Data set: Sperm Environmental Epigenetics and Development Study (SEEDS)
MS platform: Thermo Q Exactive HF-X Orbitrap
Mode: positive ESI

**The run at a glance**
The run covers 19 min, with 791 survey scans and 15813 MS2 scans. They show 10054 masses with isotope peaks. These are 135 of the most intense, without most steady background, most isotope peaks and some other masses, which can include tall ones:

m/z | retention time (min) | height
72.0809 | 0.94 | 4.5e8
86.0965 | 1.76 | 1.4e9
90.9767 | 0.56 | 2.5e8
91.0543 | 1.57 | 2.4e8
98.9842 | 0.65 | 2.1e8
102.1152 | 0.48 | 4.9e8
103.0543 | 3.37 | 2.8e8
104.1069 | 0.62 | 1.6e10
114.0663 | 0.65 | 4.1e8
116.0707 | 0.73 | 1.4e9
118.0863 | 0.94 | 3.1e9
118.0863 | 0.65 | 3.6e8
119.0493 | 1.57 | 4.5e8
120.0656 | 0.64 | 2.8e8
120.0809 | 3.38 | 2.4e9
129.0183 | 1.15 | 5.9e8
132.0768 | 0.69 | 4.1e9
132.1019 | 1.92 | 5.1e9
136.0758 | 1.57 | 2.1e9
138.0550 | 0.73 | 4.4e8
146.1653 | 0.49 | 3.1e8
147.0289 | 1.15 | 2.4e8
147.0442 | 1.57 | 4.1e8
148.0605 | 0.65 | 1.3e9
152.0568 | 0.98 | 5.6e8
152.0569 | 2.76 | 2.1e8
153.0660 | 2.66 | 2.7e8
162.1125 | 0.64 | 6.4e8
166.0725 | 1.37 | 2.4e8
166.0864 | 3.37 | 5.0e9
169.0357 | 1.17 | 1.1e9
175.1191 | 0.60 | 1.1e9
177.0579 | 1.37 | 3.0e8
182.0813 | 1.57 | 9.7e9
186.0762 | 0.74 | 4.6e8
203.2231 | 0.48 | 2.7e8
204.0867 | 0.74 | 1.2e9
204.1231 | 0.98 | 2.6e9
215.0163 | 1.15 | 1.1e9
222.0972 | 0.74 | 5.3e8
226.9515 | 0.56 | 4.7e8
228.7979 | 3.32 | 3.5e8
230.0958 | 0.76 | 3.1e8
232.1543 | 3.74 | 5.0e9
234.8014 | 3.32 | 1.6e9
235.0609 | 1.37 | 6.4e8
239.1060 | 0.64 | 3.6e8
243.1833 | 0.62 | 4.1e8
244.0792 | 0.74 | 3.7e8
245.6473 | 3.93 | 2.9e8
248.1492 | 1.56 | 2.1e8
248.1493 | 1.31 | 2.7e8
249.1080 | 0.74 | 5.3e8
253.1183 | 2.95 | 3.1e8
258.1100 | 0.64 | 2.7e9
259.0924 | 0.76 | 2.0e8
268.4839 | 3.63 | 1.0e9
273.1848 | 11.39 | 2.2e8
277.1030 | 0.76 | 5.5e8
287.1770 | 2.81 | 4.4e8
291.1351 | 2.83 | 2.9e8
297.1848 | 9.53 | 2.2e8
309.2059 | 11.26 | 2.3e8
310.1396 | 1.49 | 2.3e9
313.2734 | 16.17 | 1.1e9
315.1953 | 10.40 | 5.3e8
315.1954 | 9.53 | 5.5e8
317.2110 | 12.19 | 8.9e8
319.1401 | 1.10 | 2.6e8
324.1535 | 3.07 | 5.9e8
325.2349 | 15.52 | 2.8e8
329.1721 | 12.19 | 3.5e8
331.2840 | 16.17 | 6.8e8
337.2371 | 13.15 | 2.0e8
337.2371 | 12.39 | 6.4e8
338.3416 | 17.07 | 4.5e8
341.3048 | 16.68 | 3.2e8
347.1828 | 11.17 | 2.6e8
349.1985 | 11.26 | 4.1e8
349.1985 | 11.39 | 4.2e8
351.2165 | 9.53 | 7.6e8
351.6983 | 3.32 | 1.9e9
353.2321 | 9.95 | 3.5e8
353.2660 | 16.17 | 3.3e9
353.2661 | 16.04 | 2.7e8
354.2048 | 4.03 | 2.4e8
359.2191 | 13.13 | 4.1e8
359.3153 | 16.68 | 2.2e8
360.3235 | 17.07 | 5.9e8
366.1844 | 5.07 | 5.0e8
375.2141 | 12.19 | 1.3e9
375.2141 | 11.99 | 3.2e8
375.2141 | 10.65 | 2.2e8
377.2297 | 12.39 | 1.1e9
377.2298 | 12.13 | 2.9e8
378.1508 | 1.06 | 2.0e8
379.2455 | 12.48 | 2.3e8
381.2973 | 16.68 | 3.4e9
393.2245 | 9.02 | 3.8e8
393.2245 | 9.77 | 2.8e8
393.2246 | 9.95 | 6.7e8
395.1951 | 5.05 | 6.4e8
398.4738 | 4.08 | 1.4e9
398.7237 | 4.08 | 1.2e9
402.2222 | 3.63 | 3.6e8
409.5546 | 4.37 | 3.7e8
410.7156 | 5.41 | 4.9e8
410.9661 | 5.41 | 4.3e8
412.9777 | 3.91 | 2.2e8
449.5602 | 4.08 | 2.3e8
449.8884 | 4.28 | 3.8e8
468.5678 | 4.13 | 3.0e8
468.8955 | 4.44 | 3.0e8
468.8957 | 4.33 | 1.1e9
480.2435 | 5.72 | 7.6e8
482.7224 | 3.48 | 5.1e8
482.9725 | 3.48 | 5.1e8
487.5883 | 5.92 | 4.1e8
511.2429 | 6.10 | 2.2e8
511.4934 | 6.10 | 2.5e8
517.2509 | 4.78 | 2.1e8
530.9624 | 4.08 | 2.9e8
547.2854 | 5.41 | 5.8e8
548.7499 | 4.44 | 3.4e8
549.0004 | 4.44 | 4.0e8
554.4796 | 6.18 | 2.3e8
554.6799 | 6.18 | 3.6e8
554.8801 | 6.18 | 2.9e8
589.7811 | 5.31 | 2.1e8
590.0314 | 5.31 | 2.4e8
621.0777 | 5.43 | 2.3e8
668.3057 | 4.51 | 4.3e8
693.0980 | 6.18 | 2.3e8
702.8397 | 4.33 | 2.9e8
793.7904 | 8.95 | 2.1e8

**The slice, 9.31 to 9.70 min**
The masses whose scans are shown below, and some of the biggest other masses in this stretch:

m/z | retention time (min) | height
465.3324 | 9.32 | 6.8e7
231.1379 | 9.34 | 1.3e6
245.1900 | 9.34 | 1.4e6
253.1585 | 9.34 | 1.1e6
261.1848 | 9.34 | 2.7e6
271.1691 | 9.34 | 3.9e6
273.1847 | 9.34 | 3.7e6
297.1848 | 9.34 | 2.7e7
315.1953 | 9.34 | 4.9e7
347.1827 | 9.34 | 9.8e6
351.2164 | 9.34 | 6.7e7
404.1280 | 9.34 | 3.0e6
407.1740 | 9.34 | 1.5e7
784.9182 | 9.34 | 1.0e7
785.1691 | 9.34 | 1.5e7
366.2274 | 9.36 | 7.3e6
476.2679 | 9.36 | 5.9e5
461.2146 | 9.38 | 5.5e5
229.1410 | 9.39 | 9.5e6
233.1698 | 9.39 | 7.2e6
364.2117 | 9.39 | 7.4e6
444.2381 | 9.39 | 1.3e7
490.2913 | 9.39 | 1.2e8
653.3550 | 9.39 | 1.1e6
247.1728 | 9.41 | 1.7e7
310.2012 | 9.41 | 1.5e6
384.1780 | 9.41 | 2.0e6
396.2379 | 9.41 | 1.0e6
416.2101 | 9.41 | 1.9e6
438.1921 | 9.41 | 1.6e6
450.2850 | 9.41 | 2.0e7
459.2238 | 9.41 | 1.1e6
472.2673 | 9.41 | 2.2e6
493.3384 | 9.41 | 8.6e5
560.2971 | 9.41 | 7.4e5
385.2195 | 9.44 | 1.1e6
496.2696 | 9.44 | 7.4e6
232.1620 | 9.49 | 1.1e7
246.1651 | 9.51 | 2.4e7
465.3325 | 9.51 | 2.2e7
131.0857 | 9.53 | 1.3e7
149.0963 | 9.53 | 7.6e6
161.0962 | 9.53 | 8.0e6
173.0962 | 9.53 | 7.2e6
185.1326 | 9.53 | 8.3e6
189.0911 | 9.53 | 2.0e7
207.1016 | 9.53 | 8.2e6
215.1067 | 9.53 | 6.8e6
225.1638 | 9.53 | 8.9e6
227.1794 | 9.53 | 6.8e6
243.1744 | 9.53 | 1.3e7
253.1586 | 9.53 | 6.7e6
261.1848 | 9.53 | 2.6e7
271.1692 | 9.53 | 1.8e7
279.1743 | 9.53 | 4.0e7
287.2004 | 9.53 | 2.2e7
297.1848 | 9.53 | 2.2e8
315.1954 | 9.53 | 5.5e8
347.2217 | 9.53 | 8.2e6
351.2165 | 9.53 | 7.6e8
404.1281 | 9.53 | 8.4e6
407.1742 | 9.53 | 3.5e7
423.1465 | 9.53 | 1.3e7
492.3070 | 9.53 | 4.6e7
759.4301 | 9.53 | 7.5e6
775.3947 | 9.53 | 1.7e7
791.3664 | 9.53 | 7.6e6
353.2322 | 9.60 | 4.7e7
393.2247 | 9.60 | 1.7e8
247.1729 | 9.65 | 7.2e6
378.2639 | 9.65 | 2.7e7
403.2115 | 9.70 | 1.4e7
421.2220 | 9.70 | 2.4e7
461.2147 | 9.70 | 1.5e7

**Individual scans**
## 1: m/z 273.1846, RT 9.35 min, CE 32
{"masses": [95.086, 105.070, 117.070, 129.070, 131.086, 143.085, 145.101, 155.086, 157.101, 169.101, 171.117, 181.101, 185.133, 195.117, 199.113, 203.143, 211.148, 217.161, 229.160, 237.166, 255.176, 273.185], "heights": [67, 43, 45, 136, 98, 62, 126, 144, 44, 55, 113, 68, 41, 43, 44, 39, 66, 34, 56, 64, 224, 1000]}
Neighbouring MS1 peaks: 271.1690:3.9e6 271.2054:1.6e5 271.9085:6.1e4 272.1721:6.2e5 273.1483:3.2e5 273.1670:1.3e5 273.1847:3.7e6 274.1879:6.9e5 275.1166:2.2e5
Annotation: The ion is C18H25O2+.
Peak assignments: 273.185: precursor | 229.160: C16H21O+ | 211.148: C16H19+ | 203.143: C14H19O+ | 199.113: C14H15O+ | 195.117: C15H15+ | 185.133: C14H17+ | 171.117: C13H15+ | 169.101: C13H13+ | 157.101: C12H13+ | 155.086: C12H11+ | 145.101: C11H13+ | 143.085: C11H11+ | 131.086: C10H11+ | 129.070: C10H9+ | 117.070: C9H9+ | 105.070: C8H9+ | 95.086: C7H11+

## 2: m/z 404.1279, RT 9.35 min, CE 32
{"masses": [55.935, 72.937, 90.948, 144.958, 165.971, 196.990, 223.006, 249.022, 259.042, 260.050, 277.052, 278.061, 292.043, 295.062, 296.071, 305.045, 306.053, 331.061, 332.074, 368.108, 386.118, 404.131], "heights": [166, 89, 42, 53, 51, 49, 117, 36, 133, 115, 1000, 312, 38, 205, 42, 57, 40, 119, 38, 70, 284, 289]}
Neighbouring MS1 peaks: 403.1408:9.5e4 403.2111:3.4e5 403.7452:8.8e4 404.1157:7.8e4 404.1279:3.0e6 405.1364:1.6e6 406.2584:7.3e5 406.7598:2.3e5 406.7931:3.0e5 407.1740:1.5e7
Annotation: Probably not a sample metabolite as such: iron adduct ion, FeC17H31NO4Cl+.

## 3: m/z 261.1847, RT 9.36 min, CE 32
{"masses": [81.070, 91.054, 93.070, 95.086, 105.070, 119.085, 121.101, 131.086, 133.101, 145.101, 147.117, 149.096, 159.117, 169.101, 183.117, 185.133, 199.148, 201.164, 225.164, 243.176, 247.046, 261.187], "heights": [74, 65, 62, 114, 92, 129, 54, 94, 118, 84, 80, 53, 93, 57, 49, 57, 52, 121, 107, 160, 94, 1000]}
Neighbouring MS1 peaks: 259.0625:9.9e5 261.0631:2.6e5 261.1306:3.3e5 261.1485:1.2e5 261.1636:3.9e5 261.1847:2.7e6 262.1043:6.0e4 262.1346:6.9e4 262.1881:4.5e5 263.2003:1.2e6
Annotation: The ion is C17H25O2+.
Peak assignments: 261.187: precursor | 225.164: C17H21+ | 201.164: C15H21+ | 199.148: C15H19+ | 185.133: C14H17+ | 183.117: C14H15+ | 159.117: C12H15+ | 149.096: C10H13O+ | 147.117: C11H15+ | 145.101: C11H13+ | 133.101: C10H13+ | 131.086: C10H11+ | 121.101: C9H13+ | 119.085: C9H11+ | 105.070: C8H9+ | 95.086: C7H11+ | 93.070: C7H9+ | 91.054: C7H7+ | 81.070: C6H9+

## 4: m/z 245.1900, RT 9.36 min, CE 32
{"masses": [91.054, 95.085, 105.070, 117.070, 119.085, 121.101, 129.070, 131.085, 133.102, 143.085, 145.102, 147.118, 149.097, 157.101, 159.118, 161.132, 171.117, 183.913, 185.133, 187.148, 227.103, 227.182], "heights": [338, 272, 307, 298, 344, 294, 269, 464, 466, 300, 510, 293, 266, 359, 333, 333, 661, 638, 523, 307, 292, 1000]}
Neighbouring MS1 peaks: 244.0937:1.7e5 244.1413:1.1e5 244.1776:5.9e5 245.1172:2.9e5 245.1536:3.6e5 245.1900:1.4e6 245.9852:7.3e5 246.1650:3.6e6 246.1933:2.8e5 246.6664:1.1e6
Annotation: By mass alone: 171.117 C13H15+, 161.132 C12H17+, 159.118 C12H15+, 157.101 C12H13+, 145.102 C11H13+, 133.102 C10H13+, 131.085 C10H11+, 129.070 C10H9+, 121.101 C9H13+, 119.085 C9H11+, 117.070 C9H9+, 105.070 C8H9+, 95.085 C7H11+, 91.054 C7H7+.

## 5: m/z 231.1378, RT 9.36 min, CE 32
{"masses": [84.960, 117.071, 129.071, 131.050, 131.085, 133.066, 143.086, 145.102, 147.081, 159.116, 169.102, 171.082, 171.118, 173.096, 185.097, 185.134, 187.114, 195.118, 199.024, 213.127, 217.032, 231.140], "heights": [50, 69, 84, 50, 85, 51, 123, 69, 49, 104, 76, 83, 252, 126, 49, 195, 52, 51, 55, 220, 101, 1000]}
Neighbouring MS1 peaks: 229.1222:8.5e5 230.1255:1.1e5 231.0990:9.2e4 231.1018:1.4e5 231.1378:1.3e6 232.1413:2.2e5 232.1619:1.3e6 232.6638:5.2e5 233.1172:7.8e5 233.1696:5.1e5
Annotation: Neutral losses: H2O to 213.127, C2H6O to 185.097. By mass alone: 169.102 C13H13+, 159.116 C12H15+, 143.086 C11H11+, 131.085 C10H11+, 129.071 C10H9+, 117.071 C9H9+.

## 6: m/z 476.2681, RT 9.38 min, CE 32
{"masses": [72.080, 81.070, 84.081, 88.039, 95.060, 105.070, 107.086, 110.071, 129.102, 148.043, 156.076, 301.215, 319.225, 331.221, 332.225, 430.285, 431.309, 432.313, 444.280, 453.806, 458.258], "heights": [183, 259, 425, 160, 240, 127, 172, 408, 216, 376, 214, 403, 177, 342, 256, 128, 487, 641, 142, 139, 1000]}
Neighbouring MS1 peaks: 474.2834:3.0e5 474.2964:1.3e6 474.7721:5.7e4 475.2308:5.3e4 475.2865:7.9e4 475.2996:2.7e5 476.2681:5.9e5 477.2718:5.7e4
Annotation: The ion is C23H42NO7S+. A better scan would help confirm this.

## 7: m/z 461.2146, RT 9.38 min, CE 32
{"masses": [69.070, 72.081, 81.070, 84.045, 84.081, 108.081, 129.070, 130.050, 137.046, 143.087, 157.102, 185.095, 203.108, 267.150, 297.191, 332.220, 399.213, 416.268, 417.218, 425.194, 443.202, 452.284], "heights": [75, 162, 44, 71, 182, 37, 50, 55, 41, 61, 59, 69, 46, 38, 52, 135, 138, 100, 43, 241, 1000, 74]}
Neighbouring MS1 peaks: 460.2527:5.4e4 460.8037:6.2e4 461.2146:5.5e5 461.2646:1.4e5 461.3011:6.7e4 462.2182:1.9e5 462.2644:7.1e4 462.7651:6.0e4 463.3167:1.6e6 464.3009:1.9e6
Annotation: Neutral losses: 2 H2O to 425.194. By mass alone: 130.050 C5H8NO3+, 129.070 C10H9+, 84.081 C5H10N+, 84.045 C4H6NO+, 72.081 C4H10N+, 69.070 C5H9+.

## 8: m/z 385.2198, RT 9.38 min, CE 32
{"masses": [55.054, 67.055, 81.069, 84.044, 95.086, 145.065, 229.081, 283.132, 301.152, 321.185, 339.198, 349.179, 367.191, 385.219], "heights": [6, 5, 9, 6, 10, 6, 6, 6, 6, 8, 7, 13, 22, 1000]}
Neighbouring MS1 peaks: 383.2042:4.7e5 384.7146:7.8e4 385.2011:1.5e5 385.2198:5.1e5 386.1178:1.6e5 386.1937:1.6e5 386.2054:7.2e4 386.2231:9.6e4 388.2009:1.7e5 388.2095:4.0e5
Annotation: By mass alone: 95.086 C7H11+, 84.044 C4H6NO+, 81.069 C6H9+, 55.054 C4H7+.

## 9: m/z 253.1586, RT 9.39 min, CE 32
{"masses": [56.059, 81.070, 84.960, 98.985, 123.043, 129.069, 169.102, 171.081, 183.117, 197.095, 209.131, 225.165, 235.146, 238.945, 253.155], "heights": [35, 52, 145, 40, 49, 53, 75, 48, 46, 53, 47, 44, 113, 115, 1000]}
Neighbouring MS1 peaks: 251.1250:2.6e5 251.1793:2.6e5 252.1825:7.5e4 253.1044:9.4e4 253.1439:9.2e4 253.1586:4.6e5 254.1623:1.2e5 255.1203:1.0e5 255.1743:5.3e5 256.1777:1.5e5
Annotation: Neutral losses: CO to 225.165. By mass alone: 169.102 C13H13+, 81.070 C6H9+.

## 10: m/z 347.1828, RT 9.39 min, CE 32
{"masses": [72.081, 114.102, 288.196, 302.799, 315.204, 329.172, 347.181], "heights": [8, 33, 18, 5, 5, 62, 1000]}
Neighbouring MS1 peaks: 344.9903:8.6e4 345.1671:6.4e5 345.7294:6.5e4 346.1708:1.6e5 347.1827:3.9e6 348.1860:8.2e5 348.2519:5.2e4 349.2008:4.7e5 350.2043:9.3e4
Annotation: Ion formula probably C18H28NaO5+. A better scan would help confirm this.
Peak assignments: 347.181: precursor | 329.172: C18H26NaO4+
Ranked candidates for C18H28O5 [M+Na]+: CCC1C(=O)CC(O)C1C=CC(O)CC=CCCCCC(=O)O (0.12) | CCC1C(O)CC(=O)C1C=CC(O)CC=CCCCCC(=O)O (0.04) | CCC=CCC1C(O)CC(=O)C1C=CC(O)CCCCC(=O)O (0.03) | other (0.81)

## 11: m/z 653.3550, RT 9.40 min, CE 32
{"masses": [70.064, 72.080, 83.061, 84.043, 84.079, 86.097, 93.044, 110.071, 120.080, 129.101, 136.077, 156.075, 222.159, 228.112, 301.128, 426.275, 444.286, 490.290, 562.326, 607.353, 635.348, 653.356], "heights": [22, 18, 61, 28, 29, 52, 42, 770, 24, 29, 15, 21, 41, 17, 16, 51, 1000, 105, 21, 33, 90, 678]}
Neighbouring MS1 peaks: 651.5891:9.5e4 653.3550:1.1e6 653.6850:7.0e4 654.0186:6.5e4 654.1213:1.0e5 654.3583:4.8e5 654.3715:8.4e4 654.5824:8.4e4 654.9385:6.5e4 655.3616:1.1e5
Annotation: By mass alone: 110.071 C5H8N3+, 86.097 C5H12N+, 83.061 C4H7N2+.

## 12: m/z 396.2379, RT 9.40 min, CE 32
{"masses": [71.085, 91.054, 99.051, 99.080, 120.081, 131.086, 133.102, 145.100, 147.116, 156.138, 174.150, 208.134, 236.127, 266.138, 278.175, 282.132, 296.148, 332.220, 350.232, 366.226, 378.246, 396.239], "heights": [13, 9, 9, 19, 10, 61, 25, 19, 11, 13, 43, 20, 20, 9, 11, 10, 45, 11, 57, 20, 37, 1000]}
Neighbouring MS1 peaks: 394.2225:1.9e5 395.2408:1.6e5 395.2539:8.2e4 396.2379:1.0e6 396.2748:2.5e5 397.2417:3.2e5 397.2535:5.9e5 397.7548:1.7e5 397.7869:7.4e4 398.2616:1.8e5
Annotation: Ion formula probably C21H34NO6+.
Peak assignments: 396.239: precursor | 350.232: C20H32NO4+ | 278.175: C16H24NO3+ | 266.138: C14H20NO4+ | 208.134: C12H18NO2+ | 174.150: C9H20NO2+ | 156.138: C9H18NO+ | 147.116: C11H15+ | 133.102: C10H13+ | 131.086: C10H11+ | 120.081: C8H10N+ | 99.080: C6H11O+ | 91.054: C7H7+ | 71.085: C5H11+
Ranked candidates: Decipienolide B, C=C1C(OC(=O)C(C)(C)C(C)O)CC2CC1C21COC2(CC(C)C(=O)O2)C1 as [M+NH4]+ (0.14) | CCC1=CC2C(C1)CC2(CNC(=O)OC(OC(=O)C(C)C)C(C)C)CC(=O)O as [M+H]+ (0.03) | other (0.83)

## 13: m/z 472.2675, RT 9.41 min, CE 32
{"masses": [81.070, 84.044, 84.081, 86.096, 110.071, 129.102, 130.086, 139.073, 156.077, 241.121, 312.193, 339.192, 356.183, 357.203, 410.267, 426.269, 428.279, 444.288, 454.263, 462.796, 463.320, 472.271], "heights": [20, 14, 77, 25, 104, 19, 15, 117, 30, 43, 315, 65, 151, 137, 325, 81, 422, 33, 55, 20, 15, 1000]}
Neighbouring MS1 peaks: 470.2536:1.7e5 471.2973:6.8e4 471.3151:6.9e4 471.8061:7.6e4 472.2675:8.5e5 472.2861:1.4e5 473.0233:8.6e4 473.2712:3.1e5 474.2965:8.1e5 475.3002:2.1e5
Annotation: Neutral losses: CO2 to 428.279. By mass alone: 156.077 C6H10N3O2+, 110.071 C5H8N3+, 86.096 C5H12N+, 84.081 C5H10N+. Candidate ion formulas, none certain: C25H39NNaO6+ 0.09.

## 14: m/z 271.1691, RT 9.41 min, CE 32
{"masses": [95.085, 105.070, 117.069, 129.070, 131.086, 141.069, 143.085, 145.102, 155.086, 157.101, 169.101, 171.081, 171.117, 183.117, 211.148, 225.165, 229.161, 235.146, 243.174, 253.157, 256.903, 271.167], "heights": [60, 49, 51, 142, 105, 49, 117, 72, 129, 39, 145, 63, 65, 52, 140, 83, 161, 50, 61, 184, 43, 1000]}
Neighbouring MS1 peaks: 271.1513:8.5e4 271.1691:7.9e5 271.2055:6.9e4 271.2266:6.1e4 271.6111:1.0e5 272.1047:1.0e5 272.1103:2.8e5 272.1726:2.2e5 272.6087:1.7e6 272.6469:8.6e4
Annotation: Neutral losses: CO to 243.174, C2H4O2 to 211.148. By mass alone: 171.117 C13H15+, 169.101 C13H13+, 157.101 C12H13+, 155.086 C12H11+, 145.102 C11H13+, 143.085 C11H11+, 131.086 C10H11+, 129.070 C10H9+, 105.070 C8H9+, 95.085 C7H11+.

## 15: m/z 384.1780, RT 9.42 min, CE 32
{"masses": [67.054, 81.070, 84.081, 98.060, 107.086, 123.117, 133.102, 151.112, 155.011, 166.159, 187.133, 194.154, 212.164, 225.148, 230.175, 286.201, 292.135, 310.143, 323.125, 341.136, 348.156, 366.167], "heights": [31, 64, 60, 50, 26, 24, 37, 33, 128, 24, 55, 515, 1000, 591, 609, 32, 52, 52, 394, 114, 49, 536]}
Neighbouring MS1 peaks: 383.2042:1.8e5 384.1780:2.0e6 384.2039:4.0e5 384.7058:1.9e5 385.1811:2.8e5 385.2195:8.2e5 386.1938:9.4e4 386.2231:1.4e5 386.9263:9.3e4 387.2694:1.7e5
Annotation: Neutral losses: H2O to 366.167. Candidate ion formulas, none certain: C20H27NNaO5+ 0.58. The first would be C20H27NO5 as [M+Na]+. Under C20H27NNaO5+: assigned product ions: 366.167 C20H25NNaO4+, 341.136 C18H22NaO5+, 323.125 C18H20NaO4+, 310.143 C17H21NNaO3+, 230.175 C12H24NO3+, 225.148 C13H21O3+, 212.164 C12H22NO2+, 194.154 C12H20NO+, 187.133 C10H19O3+, 98.060 C5H8NO+, 84.081 C5H10N+, 81.070 C6H9+.

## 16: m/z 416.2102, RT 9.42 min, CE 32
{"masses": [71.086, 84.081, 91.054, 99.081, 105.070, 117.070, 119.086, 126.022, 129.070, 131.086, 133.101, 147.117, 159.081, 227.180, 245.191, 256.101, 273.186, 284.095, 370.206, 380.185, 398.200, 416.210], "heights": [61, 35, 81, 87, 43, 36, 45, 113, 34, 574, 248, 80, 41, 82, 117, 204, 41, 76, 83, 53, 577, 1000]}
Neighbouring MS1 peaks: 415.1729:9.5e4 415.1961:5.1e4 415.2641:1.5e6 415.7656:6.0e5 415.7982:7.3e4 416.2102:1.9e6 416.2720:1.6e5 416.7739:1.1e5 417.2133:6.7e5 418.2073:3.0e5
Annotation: Ion formula probably C20H34NO6S+.
Peak assignments: 416.210: precursor | 398.200: C20H32NO5S+ | 370.206: C19H32NO4S+ | 284.095: C13H18NO4S+ | 256.101: C12H18NO3S+ | 245.191: C17H25O+ | 227.180: C17H23+ | 159.081: C11H11O+ | 147.117: C11H15+ | 133.101: C10H13+ | 131.086: C10H11+ | 129.070: C10H9+ | 126.022: C2H8NO3S+ | 119.086: C9H11+ | 117.070: C9H9+ | 105.070: C8H9+ | 99.081: C6H11O+ | 91.054: C7H7+ | 84.081: C5H10N+ | 71.086: C5H11+

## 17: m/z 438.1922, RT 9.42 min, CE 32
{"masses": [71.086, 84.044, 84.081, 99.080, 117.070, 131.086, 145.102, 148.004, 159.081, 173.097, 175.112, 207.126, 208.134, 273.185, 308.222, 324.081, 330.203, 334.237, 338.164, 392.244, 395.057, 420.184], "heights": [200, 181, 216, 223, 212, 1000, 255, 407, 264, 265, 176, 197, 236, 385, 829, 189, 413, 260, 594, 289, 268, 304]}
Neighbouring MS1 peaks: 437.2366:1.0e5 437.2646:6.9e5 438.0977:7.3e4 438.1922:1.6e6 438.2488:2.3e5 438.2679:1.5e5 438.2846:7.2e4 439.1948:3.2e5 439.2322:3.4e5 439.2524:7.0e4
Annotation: By mass alone: 145.102 C11H13+, 131.086 C10H11+, 117.070 C9H9+, 99.080 C6H11O+, 84.081 C5H10N+, 84.044 C4H6NO+, 71.086 C5H11+. Candidate ion formulas, none certain: C20H33NNaO6S+ 0.28.

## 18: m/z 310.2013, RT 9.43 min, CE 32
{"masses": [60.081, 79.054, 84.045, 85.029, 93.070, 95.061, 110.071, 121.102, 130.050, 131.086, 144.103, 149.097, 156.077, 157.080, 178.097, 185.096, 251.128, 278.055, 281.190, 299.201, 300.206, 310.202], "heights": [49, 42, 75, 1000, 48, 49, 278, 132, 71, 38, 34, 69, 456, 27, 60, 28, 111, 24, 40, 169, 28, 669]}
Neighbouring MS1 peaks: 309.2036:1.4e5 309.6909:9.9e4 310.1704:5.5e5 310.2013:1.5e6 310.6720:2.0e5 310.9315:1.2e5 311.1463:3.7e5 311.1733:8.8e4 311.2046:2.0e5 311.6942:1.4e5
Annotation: The ion is C17H28NO4+. A better scan would help confirm this.
Peak assignments: 310.202: precursor | 251.128: C14H19O4+ | 149.097: C10H13O+ | 130.050: C5H8NO3+ | 121.102: C9H13+ | 93.070: C7H9+ | 85.029: C4H5O2+ | 84.045: C4H6NO+ | 79.054: C6H7+ | 60.081: C3H10N+

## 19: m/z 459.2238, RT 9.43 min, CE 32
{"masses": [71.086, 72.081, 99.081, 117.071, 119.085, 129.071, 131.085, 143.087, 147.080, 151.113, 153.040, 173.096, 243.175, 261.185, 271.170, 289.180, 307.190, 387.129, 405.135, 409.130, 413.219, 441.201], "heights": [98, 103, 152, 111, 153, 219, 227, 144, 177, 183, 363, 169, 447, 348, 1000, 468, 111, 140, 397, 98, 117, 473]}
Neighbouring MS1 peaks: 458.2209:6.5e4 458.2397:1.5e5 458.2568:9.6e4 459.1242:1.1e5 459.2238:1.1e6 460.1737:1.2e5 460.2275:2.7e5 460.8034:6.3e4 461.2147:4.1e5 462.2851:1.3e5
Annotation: Neutral losses: CH2O2 to 413.219. By mass alone: 131.085 C10H11+, 99.081 C6H11O+, 72.081 C4H10N+, 71.086 C5H11+.

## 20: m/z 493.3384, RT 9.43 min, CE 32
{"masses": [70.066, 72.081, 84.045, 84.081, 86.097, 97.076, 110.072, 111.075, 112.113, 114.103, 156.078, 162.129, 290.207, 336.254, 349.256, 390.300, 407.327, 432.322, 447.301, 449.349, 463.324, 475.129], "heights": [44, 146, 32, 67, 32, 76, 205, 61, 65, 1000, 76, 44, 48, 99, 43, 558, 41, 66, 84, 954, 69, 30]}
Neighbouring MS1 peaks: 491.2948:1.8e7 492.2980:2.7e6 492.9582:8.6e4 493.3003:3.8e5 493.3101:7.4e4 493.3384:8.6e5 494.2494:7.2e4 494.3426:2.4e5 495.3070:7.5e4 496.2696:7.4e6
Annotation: Ion formula probably C26H45N4O5+.
Peak assignments: 449.349: C25H45N4O3+ | 432.322: C25H42N3O3+ | 407.327: C24H43N2O3+ | 390.300: C24H40NO3+ | 336.254: C20H34NO3+ | 290.207: C13H28N3O4+ | 156.078: C6H10N3O2+ | 114.103: C5H12N3+ | 112.113: C7H14N+ | 110.072: C5H8N3+ | 97.076: C5H9N2+ | 84.081: C5H10N+ | 72.081: C4H10N+ | 70.066: C4H8N+

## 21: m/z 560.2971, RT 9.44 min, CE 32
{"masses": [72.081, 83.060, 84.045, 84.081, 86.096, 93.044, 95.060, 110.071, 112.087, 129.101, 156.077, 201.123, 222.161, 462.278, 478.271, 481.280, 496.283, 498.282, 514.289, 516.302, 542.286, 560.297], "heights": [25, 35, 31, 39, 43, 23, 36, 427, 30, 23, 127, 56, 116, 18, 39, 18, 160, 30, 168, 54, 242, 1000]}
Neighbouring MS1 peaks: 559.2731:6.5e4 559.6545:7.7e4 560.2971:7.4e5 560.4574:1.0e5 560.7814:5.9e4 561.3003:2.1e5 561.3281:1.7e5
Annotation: Neutral losses: H2O to 542.286, CH2O2 + H2O to 496.283. By mass alone: 156.077 C6H10N3O2+, 112.087 C5H10N3+, 110.071 C5H8N3+, 95.060 C5H7N2+, 93.044 C5H5N2+, 86.096 C5H12N+, 84.081 C5H10N+, 84.045 C4H6NO+, 83.060 C4H7N2+, 72.081 C4H10N+.

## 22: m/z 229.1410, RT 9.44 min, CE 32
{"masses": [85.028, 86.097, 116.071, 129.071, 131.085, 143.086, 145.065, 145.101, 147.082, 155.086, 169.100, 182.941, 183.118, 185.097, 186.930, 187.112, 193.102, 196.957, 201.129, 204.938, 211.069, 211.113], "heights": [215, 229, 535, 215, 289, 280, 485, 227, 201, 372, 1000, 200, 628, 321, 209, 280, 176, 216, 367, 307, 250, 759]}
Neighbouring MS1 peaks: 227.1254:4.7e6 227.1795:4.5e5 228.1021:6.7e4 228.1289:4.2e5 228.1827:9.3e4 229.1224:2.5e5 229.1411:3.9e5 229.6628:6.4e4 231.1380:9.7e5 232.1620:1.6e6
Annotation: By mass alone: 86.097 C5H12N+.

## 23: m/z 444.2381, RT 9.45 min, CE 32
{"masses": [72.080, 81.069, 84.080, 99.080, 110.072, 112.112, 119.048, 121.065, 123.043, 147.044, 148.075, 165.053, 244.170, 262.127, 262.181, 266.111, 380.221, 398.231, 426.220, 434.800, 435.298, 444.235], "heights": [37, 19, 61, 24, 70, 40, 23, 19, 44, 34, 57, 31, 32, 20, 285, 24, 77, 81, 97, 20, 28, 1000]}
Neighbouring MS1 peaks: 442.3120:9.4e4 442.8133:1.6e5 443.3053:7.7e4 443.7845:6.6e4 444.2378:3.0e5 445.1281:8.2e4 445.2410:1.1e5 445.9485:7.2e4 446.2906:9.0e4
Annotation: Neutral losses: CH2O2 + H2O to 380.221. By mass alone: 121.065 C8H9O+, 112.112 C7H14N+, 99.080 C6H11O+, 81.069 C6H9+, 72.080 C4H10N+.

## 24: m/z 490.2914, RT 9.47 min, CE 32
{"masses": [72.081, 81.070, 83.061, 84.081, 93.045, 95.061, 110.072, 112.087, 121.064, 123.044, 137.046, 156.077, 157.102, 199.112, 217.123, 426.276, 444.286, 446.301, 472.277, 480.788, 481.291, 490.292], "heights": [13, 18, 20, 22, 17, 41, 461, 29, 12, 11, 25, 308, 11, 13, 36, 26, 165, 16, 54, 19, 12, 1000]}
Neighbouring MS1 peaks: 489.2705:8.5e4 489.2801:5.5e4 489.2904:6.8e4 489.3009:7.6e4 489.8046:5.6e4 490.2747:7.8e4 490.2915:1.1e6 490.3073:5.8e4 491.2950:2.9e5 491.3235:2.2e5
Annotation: Level 3: related to the [M+H]+ ion of His-bMCA, CC(CCC(=O)NC(Cc1c[nH]cn1)C(=O)O)C1CCC2C3C(O)C(O)C4CC(O)CCC4(C)C3CCC12C, with -C4H8 (-56.0626 Da). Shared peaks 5, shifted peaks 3. Ion C26H40N3O6+, neutral C26H39N3O6. Treat the relationship as a lead only.
Peak assignments: 490.292: precursor | 444.286: C25H38N3O4+ | 426.276: C25H36N3O3+ | 156.077: C6H10N3O2+ | 110.072: C5H8N3+ | 95.061: C5H7N2+ | 93.045: C5H5N2+ | 83.061: C4H7N2+

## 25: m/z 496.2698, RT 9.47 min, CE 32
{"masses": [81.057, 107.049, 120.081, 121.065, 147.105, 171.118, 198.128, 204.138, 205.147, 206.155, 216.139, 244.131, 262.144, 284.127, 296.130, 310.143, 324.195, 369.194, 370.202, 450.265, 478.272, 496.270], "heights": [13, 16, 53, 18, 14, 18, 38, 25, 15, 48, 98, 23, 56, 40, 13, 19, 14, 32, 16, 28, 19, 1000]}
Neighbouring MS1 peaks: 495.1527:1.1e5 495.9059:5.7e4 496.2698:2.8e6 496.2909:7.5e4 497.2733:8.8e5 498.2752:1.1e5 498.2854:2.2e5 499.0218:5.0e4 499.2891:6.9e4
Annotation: Ion formula probably C29H38NO6+.
Peak assignments: 496.270: precursor | 450.265: C28H36NO4+ | 370.202: C22H28NO4+ | 369.194: C22H27NO4+• | 262.144: C15H20NO3+ | 216.139: C14H18NO+ | 206.155: C13H20NO+ | 204.138: C13H18NO+ | 198.128: C14H16N+ | 171.118: C13H15+ | 147.105: C10H13N+• | 121.065: C8H9O+ | 120.081: C8H10N+ | 107.049: C7H7O+

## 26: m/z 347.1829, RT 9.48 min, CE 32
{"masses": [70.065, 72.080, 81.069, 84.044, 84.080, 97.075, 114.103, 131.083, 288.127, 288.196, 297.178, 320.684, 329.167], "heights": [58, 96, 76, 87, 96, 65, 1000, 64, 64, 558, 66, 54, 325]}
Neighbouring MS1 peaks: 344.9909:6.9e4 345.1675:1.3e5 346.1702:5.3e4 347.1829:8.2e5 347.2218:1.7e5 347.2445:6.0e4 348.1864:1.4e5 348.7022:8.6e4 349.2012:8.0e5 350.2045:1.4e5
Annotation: By mass alone: 114.103 C5H12N3+, 72.080 C4H10N+, 70.065 C4H8N+.

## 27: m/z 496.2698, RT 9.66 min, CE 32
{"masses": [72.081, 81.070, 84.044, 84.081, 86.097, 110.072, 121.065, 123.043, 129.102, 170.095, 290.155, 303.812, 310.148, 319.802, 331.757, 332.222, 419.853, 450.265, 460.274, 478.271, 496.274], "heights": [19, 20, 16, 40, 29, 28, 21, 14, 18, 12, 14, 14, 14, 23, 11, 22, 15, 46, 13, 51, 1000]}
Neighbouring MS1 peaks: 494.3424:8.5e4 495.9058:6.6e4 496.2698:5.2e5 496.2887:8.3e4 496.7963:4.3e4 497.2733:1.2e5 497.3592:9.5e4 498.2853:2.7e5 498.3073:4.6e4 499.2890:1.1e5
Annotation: Neutral losses: CH2O2 to 450.265. By mass alone: 129.102 C6H13N2O+, 121.065 C8H9O+, 110.072 C5H8N3+, 86.097 C5H12N+, 84.081 C5H10N+, 84.044 C4H6NO+, 81.070 C6H9+, 72.081 C4H10N+.

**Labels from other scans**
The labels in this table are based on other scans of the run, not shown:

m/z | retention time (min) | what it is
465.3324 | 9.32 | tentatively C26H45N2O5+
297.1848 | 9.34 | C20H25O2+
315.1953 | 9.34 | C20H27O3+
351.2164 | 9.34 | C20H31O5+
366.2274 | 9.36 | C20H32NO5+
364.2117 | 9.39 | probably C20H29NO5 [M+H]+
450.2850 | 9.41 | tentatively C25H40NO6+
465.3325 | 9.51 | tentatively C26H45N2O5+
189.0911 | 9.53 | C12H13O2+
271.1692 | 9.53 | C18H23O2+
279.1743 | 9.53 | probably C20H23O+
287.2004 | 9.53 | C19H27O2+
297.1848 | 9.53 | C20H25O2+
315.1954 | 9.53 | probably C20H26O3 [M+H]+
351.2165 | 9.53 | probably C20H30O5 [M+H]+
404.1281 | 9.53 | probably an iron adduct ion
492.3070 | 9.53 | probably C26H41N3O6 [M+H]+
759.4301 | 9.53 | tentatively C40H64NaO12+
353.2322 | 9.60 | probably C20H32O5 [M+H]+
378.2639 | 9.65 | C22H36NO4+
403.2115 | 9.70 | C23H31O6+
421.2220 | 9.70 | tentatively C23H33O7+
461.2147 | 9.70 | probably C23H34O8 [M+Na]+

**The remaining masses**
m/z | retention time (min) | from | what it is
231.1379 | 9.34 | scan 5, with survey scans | probably an isotope peak of 229.1410
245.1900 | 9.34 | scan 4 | unknown
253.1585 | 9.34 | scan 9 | unknown
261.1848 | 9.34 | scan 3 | C17H25O2+
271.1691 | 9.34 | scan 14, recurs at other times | unknown (perhaps background, or a peak's tail)
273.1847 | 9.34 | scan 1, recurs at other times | C18H25O2+ (perhaps background, or a peak's tail)
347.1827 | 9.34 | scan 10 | tentatively C18H28NaO5+
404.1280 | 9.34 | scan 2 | probably an iron adduct ion
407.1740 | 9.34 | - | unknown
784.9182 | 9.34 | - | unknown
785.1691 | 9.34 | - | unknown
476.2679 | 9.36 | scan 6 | probably C23H42NO7S+
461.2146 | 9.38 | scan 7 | unknown
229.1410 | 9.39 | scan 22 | unknown
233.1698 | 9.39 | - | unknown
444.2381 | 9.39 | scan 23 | unknown
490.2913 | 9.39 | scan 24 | probably C26H39N3O6 [M+H]+
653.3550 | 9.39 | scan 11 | unknown
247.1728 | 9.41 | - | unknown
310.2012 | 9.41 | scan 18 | probably C17H28NO4+
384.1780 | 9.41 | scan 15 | unknown
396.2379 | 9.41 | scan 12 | tentatively C21H34NO6+
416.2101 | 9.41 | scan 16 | tentatively C20H34NO6S+
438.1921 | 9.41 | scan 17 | unknown
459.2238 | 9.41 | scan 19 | unknown
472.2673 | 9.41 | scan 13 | unknown
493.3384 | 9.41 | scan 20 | tentatively C26H45N4O5+
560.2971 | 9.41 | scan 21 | unknown
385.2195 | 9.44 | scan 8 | unknown
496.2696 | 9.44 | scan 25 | tentatively C29H38NO6+
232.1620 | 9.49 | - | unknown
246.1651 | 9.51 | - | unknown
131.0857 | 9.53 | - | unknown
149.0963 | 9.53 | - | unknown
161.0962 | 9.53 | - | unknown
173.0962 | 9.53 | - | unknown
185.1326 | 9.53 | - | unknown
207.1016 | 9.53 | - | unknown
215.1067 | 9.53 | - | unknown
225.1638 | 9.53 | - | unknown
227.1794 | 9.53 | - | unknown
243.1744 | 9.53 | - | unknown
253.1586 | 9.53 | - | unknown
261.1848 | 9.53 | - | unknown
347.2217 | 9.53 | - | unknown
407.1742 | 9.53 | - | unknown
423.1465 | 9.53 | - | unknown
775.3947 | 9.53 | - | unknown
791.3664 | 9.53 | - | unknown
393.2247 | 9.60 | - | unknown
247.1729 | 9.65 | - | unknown